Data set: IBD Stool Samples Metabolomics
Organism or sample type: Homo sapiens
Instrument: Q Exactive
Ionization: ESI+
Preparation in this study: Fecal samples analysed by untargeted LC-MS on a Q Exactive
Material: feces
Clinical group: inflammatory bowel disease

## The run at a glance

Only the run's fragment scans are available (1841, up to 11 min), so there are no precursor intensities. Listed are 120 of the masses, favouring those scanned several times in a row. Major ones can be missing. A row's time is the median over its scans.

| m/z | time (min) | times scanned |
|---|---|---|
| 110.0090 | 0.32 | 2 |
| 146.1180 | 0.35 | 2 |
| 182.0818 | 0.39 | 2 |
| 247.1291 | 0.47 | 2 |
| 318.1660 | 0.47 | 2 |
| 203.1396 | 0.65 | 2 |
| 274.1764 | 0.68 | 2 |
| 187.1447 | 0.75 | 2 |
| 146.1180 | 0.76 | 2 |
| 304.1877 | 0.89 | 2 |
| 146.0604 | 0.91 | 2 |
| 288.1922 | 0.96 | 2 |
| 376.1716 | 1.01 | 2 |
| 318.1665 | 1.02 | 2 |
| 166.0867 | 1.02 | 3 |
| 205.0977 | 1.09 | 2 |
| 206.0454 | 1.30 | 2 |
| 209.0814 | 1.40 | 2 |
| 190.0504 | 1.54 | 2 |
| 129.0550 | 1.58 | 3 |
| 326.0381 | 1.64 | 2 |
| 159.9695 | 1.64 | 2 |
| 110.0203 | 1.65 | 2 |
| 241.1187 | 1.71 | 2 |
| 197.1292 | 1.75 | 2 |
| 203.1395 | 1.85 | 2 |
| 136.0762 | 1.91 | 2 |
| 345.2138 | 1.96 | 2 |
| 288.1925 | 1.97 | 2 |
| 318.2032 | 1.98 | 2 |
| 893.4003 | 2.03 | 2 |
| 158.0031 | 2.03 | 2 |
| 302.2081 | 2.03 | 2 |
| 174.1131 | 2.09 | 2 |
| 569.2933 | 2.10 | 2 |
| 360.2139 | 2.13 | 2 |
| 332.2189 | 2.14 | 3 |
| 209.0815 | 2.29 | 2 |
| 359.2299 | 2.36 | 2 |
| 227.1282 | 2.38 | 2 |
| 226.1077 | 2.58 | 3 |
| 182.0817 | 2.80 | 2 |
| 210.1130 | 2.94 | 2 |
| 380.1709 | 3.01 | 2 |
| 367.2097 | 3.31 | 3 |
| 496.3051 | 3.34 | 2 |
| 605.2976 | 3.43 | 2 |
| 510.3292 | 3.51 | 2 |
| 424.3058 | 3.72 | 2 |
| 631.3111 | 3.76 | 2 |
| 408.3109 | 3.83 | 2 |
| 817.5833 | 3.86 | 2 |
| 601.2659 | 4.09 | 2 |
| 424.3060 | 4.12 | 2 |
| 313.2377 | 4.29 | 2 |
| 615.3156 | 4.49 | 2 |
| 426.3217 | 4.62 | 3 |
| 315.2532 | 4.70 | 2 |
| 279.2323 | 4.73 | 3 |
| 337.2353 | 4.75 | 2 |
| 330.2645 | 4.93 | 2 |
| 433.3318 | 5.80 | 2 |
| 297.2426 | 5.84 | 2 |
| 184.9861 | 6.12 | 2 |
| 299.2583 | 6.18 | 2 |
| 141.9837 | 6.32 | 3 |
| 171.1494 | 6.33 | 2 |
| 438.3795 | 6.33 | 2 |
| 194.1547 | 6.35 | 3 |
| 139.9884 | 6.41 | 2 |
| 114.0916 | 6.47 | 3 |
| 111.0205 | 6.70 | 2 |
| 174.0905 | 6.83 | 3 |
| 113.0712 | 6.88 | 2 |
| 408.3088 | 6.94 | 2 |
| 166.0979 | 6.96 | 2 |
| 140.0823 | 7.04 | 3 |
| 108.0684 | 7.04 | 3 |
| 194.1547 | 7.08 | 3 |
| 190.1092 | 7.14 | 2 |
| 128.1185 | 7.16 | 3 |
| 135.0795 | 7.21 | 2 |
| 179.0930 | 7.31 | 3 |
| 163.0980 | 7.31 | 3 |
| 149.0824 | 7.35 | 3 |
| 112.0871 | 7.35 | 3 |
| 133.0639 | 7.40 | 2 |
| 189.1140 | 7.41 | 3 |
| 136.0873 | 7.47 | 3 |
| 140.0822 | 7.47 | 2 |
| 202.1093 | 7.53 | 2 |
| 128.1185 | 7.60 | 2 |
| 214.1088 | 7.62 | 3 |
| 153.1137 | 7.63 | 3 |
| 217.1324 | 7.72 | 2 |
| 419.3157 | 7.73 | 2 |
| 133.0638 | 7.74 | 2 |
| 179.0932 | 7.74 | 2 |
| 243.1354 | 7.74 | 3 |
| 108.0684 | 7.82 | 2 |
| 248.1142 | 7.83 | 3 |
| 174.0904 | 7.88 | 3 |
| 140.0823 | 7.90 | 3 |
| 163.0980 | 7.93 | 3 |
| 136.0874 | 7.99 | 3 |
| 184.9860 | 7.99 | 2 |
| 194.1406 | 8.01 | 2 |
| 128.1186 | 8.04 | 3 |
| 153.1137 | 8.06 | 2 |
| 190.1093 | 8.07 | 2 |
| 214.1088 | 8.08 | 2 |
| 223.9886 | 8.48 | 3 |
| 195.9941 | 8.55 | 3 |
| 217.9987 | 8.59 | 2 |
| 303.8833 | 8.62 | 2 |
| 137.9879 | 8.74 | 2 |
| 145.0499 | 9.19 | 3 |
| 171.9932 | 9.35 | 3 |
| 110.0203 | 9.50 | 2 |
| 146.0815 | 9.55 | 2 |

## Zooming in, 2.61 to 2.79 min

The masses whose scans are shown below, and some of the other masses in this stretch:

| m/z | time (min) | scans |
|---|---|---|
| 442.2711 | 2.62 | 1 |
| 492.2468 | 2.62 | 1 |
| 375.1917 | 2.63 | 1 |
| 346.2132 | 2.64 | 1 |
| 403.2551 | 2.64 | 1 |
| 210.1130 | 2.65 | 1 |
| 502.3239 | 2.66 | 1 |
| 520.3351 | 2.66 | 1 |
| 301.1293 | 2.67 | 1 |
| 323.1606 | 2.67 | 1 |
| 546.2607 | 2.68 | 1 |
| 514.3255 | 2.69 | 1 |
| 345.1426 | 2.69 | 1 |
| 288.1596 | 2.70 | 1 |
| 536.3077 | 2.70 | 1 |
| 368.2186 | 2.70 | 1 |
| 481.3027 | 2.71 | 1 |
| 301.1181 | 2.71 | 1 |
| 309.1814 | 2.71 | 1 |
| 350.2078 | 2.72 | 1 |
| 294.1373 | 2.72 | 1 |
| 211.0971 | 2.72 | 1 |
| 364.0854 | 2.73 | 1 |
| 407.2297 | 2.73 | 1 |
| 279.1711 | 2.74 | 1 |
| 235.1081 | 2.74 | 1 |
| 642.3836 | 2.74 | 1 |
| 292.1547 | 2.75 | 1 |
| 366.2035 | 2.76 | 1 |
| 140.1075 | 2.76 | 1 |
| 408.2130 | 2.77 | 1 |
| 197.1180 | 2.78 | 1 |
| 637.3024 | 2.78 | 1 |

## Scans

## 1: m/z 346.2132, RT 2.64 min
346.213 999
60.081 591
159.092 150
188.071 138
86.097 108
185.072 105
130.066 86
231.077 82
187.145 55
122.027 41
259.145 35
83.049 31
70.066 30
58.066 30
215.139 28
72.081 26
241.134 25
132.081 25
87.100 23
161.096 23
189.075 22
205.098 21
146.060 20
Ion C19H28N3O3+, likely [M]+ of C19H28N3O3; structure open. Confidence 0.90.
Peaks: 346.213 precursor; 259.145 C15H19N2O2+ (C4H9NO lost); 241.134 C15H17N2O+; 231.077 C12H11N2O3+; 215.139 C10H19N2O3+; 188.071 C11H10NO2+; 187.145 C9H19N2O2+; 185.072 C11H9N2O+; 159.092 C10H11N2+; 132.081 C9H10N+; 130.066 C9H8N+; 86.097 C5H12N+; 83.049 C5H7O+; 72.081 C4H10N+; 70.066 C4H8N+; 60.081 C3H10N+; 58.066 C3H8N+
Possible structures for C19H28N3O3 [M]+ (probability): CC(C)C(C(=O)NC(Cc1c[nH]c2ccccc12)C(=O)O)[N+](C)(C)C (in silico) (15%); not listed (85%)

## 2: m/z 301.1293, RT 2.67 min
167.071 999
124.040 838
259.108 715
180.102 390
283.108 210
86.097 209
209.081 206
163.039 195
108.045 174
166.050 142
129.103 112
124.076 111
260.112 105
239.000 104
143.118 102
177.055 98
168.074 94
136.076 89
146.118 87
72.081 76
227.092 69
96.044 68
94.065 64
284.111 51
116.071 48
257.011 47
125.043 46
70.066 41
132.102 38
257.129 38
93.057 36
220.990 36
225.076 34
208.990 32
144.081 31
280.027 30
By mass alone: 146.118 C7H16NO2+, 143.118 C7H15N2O+, 136.076 C8H10NO+, 129.103 C6H13N2O+, 124.076 C7H10NO+, 124.040 C6H6NO2+, 108.045 C6H6NO+, 96.044 C5H6NO+, 94.065 C6H8N+, 86.097 C5H12N+, 72.081 C4H10N+. Tentative formulas, best first: C15H17N4O3+ 0.08.

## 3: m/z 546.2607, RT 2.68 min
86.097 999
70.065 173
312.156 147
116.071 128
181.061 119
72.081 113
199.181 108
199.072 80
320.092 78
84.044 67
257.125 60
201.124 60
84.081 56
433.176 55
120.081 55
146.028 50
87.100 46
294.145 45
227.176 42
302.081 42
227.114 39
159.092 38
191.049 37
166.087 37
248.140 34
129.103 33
By mass alone: 120.081 C8H10N+, 116.071 C5H10NO2+, 86.097 C5H12N+, 84.081 C5H10N+, 84.044 C4H6NO+, 72.081 C4H10N+, 70.065 C4H8N+. Tentative formulas, best first: C31H36N3O6+ 0.39.

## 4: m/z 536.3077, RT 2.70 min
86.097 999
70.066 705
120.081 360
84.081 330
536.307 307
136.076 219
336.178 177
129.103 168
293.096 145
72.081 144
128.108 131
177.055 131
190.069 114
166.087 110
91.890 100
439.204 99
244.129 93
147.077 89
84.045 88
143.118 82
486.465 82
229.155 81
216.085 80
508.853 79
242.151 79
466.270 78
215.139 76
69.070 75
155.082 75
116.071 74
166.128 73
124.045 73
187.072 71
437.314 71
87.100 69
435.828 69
Ion formula probably C26H42N5O7+. This spectrum alone may not be enough to confirm it. Confidence 0.74.
Peaks: 536.307 precursor; 437.314 C23H41N4O4+ (C3HNO3 lost); 336.178 C13H26N3O7+; 293.096 C22H13O+; 244.129 C10H18N3O4+; 242.151 C11H20N3O3+; 229.155 C11H21N2O3+; 215.139 C10H19N2O3+; 187.072 C7H11N2O4+; 177.055 C10H9O3+; 166.087 C9H12NO2+; 155.082 C7H11N2O2+; 147.077 C5H11N2O3+; 143.118 C7H15N2O+; 136.076 C8H10NO+; 129.103 C6H13N2O+; 128.108 C7H14NO+; 120.081 C8H10N+; 116.071 C5H10NO2+; 86.097 C5H12N+; 84.081 C5H10N+; 84.045 C4H6NO+; 72.081 C4H10N+; 70.066 C4H8N+; 69.070 C5H9+
Possible structures for C26H41N5O7 [M+H]+ (probability): CCC(C)C(N)C(=O)NC(CCC(=O)O)C(=O)NC(CCCCN)C(=O)NC(Cc1ccccc1)C(=O)O (in silico) (12%); not listed (88%)

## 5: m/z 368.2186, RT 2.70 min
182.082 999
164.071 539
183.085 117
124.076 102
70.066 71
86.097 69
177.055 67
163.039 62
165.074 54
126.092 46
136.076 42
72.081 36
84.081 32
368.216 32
Composition C18H30N3O5+; not identified further. This ion alone may not settle the call. Confidence 0.90.
Peaks: 368.216 precursor; 182.082 C9H12NO3+; 177.055 C10H9O3+; 164.071 C9H10NO2+; 163.039 C9H7O3+; 136.076 C8H10NO+; 126.092 C7H12NO+; 124.076 C7H10NO+; 86.097 C5H12N+; 70.066 C4H8N+

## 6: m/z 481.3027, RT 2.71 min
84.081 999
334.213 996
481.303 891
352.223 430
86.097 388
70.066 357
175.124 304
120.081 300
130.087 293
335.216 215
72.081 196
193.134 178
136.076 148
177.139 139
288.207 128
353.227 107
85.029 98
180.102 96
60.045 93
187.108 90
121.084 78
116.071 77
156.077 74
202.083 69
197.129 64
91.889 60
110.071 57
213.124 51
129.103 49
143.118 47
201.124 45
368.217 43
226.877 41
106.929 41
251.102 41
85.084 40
By mass alone: 156.077 C6H10N3O2+, 136.076 C8H10NO+, 130.087 C6H12NO2+, 120.081 C8H10N+, 116.071 C5H10NO2+, 110.071 C5H8N3+, 86.097 C5H12N+, 85.029 C4H5O2+, 84.081 C5H10N+, 72.081 C4H10N+, 70.066 C4H8N+, 60.045 C2H6NO+. Tentative formulas, best first: C24H41N4O6+ 0.34.

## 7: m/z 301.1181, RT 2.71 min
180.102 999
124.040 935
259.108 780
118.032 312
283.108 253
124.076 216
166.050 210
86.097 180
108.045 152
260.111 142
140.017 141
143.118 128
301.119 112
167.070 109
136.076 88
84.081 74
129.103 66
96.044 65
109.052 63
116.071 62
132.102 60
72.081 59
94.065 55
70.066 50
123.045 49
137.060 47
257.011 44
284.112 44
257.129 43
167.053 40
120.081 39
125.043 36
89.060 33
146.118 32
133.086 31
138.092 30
Ion C16H17N2O4+, likely [M+H]+ of C16H16N2O4; structure open. Confidence 0.94. Class: Benzene and substituted derivatives.
Peaks: 301.119 precursor; 283.108 C16H15N2O3+ (H2O lost); 259.108 C14H15N2O3+ (C2H2O lost); 257.129 C15H17N2O2+ (CO2 lost); 180.102 C10H14NO2+; 167.070 C9H11O3+; 166.050 C8H8NO3+; 137.060 C8H9O2+; 136.076 C8H10NO+; 124.076 C7H10NO+; 124.040 C6H6NO2+; 123.045 C7H7O2+; 116.071 C5H10NO2+; 108.045 C6H6NO+; 96.044 C5H6NO+; 94.065 C6H8N+; 84.081 C5H10N+; 72.081 C4H10N+; 70.066 C4H8N+
Possible structures for C16H16N2O4 [M+H]+ (probability): N-[4-(5-acetamido-2-hydroxyphenoxy)phenyl]acetamide, CC(=O)Nc1ccc(Oc2cc(NC(C)=O)ccc2O)cc1 (17%); N-[4-(4-acetamido-2-hydroxyphenoxy)phenyl]acetamide, CC(=O)Nc1ccc(Oc2ccc(NC(C)=O)cc2O)cc1 (13%); CC(=O)Nc1ccc(Oc2ccc(NC(C)=O)c(O)c2)cc1 (in silico) (3%); not listed (67%)

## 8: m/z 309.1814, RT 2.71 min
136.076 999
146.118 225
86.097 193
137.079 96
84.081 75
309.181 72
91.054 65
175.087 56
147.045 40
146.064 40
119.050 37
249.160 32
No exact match. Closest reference: H-Tyr-Leu-OH, CC(C)CC(NC(=O)C(N)Cc1ccc(O)cc1)C(=O)O ([M+H]+ 295.1652), shifted by +14.0157 (+CH2). 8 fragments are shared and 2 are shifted. So [M+H]+ of C16H24N2O4. Likely change: one more CH2 (methylated form or homolog). The scaffold is a hypothesis.
Peaks: 309.181 precursor; 249.160 C14H21N2O2+ (C2H4O2 lost); 146.118 C7H16NO2+; 136.076 C8H10NO+; 119.050 C8H7O+; 91.054 C7H7+; 86.097 C5H12N+; 84.081 C5H10N+

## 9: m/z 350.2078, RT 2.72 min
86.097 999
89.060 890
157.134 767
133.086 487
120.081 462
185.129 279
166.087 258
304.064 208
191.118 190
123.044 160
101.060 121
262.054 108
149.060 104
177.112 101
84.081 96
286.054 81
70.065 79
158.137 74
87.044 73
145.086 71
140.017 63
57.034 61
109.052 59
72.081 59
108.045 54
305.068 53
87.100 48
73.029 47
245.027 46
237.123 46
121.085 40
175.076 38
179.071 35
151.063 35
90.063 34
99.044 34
Ion C18H28N3O4+, likely [M+H]+ of C18H27N3O4; structure open. Confidence 0.98.
Peaks: 237.123 C12H17N2O3+; 191.118 C11H15N2O+; 185.129 C9H17N2O2+; 166.087 C9H12NO2+; 157.134 C8H17N2O+; 149.060 C9H9O2+; 145.086 C7H13O3+; 123.044 C7H7O2+; 120.081 C8H10N+; 108.045 C6H6NO+; 101.060 C5H9O2+; 87.044 C4H7O2+; 86.097 C5H12N+; 84.081 C5H10N+; 73.029 C3H5O2+; 72.081 C4H10N+; 70.065 C4H8N+; 57.034 C3H5O+

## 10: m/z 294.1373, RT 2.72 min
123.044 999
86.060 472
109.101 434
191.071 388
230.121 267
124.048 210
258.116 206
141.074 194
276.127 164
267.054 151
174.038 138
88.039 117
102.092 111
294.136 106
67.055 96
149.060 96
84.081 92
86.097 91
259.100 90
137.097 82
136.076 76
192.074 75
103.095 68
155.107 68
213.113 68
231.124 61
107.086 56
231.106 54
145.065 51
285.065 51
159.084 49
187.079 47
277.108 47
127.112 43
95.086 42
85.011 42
Ion C12H24NO5S+, likely [M+H]+ of C12H23NO5S; structure open. Confidence 0.79.
Peaks: 294.136 precursor; 276.127 C12H22NO4S+ (H2O lost); 259.100 C12H19O4S+ (H2O + NH3 lost); 258.116 C12H20NO3S+ (2 H2O lost); 231.106 C11H19O3S+ (CH5NO2 lost); 230.121 C11H20NO2S+ (CH2O2 + H2O lost); 213.113 C11H17O4+; 187.079 C9H15O2S+; 159.084 C8H15OS+; 155.107 C9H15O2+; 149.060 C9H9O2+; 145.065 C10H9O+; 141.074 C8H13S+; 137.097 C9H13O+; 136.076 C8H10NO+; 127.112 C8H15O+; 123.044 C7H7O2+; 109.101 C8H13+; 107.086 C8H11+; 102.092 C5H12NO+; 95.086 C7H11+; 88.039 C3H6NO2+; 86.097 C5H12N+; 86.060 C4H8NO+; 85.011 C4H5S+; 84.081 C5H10N+; 67.055 C5H7+

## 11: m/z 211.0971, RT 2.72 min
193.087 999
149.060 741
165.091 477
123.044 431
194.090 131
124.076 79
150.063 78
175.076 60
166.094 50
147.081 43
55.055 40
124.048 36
Ion C11H15O4+, likely [M+H]+ of C11H14O4; structure open. Confidence 1.00.
Peaks: 193.087 C11H13O3+ (H2O lost); 175.076 C11H11O2+ (2 H2O lost); 165.091 C10H13O2+ (CH2O2 lost); 149.060 C9H9O2+ (C2H6O2 lost); 147.081 C10H11O+ (CH2O2 + H2O lost); 123.044 C7H7O2+ (C4H8O2 lost); 55.055 C4H7+
Possible structures for C11H14O4 [M+H]+ (probability): O=C(O)CCCCc1cc(O)cc(O)c1 (42%); 5-34DiHydroxyPhenylValeric acid, O=C(O)CCCCc1ccc(O)c(O)c1 (8%); not listed (50%)

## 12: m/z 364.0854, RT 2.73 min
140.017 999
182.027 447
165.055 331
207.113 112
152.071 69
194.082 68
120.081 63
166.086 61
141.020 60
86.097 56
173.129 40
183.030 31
Ion C17H18NO6S+, likely [M+H]+ of C17H17NO6S; structure open. Confidence 0.96.
Peaks: 194.082 C10H12NO3+; 182.027 C8H8NO2S+; 166.086 C9H12NO2+; 165.055 C9H9O3+; 152.071 C8H10NO2+; 140.017 C6H6NOS+; 120.081 C8H10N+; 86.097 C5H12N+

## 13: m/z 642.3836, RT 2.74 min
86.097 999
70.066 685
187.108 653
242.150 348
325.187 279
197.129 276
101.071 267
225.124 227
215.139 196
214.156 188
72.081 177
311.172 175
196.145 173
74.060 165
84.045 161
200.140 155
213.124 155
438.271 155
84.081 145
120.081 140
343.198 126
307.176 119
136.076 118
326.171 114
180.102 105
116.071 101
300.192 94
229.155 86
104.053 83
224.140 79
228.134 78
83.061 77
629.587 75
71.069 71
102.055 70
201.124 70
Ion C29H52N7O9+, likely [M+H]+ of C29H51N7O9; structure open. Confidence 0.95. Class: Carboxylic acids and derivatives.
Peaks: 343.198 C15H27N4O5+; 326.171 C15H24N3O5+; 311.172 C14H23N4O4+; 307.176 C14H27O7+; 300.192 C14H26N3O4+; 242.150 C11H20N3O3+; 229.155 C11H21N2O3+; 228.134 C10H18N3O3+; 225.124 C11H17N2O3+; 224.140 C11H18N3O2+; 215.139 C10H19N2O3+; 214.156 C10H20N3O2+; 213.124 C10H17N2O3+; 201.124 C9H17N2O3+; 200.140 C9H18N3O2+; 197.129 C10H17N2O2+; 196.145 C10H18N3O+; 187.108 C8H15N2O3+; 180.102 C10H14NO2+; 136.076 C8H10NO+; 120.081 C8H10N+; 116.071 C5H10NO2+; 102.055 C4H8NO2+; 101.071 C4H9N2O+; 86.097 C5H12N+; 84.081 C5H10N+; 84.045 C4H6NO+; 83.061 C4H7N2+; 74.060 C3H8NO+; 72.081 C4H10N+; 70.066 C4H8N+

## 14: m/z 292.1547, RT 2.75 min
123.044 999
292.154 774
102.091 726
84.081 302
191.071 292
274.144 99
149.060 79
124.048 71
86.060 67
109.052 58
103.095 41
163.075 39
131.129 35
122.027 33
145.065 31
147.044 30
Composition C16H22NO4+; not identified further. Confidence 0.99.
Peaks: 292.154 precursor; 274.144 C16H20NO3+ (H2O lost); 191.071 C11H11O3+; 149.060 C9H9O2+; 123.044 C7H7O2+; 102.091 C5H12NO+; 86.060 C4H8NO+; 84.081 C5H10N+

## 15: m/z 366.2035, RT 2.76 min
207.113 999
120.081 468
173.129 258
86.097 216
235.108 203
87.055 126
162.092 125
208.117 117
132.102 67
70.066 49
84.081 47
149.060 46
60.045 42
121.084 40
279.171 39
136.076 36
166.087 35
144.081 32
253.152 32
Ion C18H28N3O5+, likely [M+H]+ of C18H27N3O5; structure open. Confidence 0.97. Class: Polypeptides.
Peaks: 235.108 C12H15N2O3+; 207.113 C11H15N2O2+; 173.129 C8H17N2O2+; 162.092 C10H12NO+; 149.060 C9H9O2+; 132.102 C6H14NO2+; 120.081 C8H10N+; 87.055 C3H7N2O+; 86.097 C5H12N+; 84.081 C5H10N+; 70.066 C4H8N+; 60.045 C2H6NO+
Possible structures for C18H27N3O5 [M+H]+ (probability): Ser-Phe-Leu, CC(C)CC(NC(=O)C(Cc1ccccc1)NC(=O)C(N)CO)C(=O)O (20%); Ser-Phe-Ile, CCC(C)C(NC(=O)C(Cc1ccccc1)NC(=O)C(N)CO)C(=O)O (14%); not listed (66%)

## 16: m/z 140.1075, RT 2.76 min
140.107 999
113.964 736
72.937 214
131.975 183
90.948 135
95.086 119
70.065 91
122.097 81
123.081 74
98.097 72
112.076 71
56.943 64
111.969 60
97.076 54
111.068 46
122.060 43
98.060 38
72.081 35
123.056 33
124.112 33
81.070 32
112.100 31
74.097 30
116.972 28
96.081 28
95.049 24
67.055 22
Ion formula probably C8H14NO+.

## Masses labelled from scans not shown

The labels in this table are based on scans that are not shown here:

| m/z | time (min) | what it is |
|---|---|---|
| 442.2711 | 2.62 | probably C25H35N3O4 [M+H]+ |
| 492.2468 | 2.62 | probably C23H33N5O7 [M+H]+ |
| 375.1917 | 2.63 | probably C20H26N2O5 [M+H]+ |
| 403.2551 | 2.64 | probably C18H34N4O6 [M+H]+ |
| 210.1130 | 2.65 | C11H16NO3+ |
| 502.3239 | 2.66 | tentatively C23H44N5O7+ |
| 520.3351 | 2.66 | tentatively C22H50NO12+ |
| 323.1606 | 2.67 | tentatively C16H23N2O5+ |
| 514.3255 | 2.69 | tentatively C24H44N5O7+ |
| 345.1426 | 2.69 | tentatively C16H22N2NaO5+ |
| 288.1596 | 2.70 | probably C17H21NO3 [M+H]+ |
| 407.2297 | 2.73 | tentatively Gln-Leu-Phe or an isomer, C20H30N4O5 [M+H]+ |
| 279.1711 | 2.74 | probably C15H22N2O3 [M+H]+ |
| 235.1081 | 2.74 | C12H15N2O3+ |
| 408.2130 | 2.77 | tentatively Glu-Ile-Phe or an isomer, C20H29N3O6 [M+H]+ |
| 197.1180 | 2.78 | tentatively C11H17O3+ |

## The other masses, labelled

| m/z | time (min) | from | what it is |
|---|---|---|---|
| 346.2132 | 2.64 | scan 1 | probably C19H28N3O3 [M]+ |
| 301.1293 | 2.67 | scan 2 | no label |
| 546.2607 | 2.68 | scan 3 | no label |
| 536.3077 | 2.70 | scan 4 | tentatively C26H42N5O7+ |
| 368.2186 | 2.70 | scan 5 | probably C18H30N3O5+ |
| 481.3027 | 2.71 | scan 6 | no label |
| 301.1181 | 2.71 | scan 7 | probably C16H16N2O4 [M+H]+ |
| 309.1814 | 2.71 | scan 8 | probably C16H24N2O4 [M+H]+ |
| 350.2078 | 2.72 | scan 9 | probably C18H27N3O4 [M+H]+ |
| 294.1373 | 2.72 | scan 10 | probably C12H23NO5S [M+H]+ |
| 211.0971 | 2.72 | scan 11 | probably C11H14O4 [M+H]+ |
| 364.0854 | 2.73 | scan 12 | probably C17H17NO6S [M+H]+ |
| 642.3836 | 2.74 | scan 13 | probably C29H51N7O9 [M+H]+ |
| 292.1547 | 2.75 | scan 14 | C16H22NO4+ |
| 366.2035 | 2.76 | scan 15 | probably C18H27N3O5 [M+H]+ |
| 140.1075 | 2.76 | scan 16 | tentatively C8H14NO+ |
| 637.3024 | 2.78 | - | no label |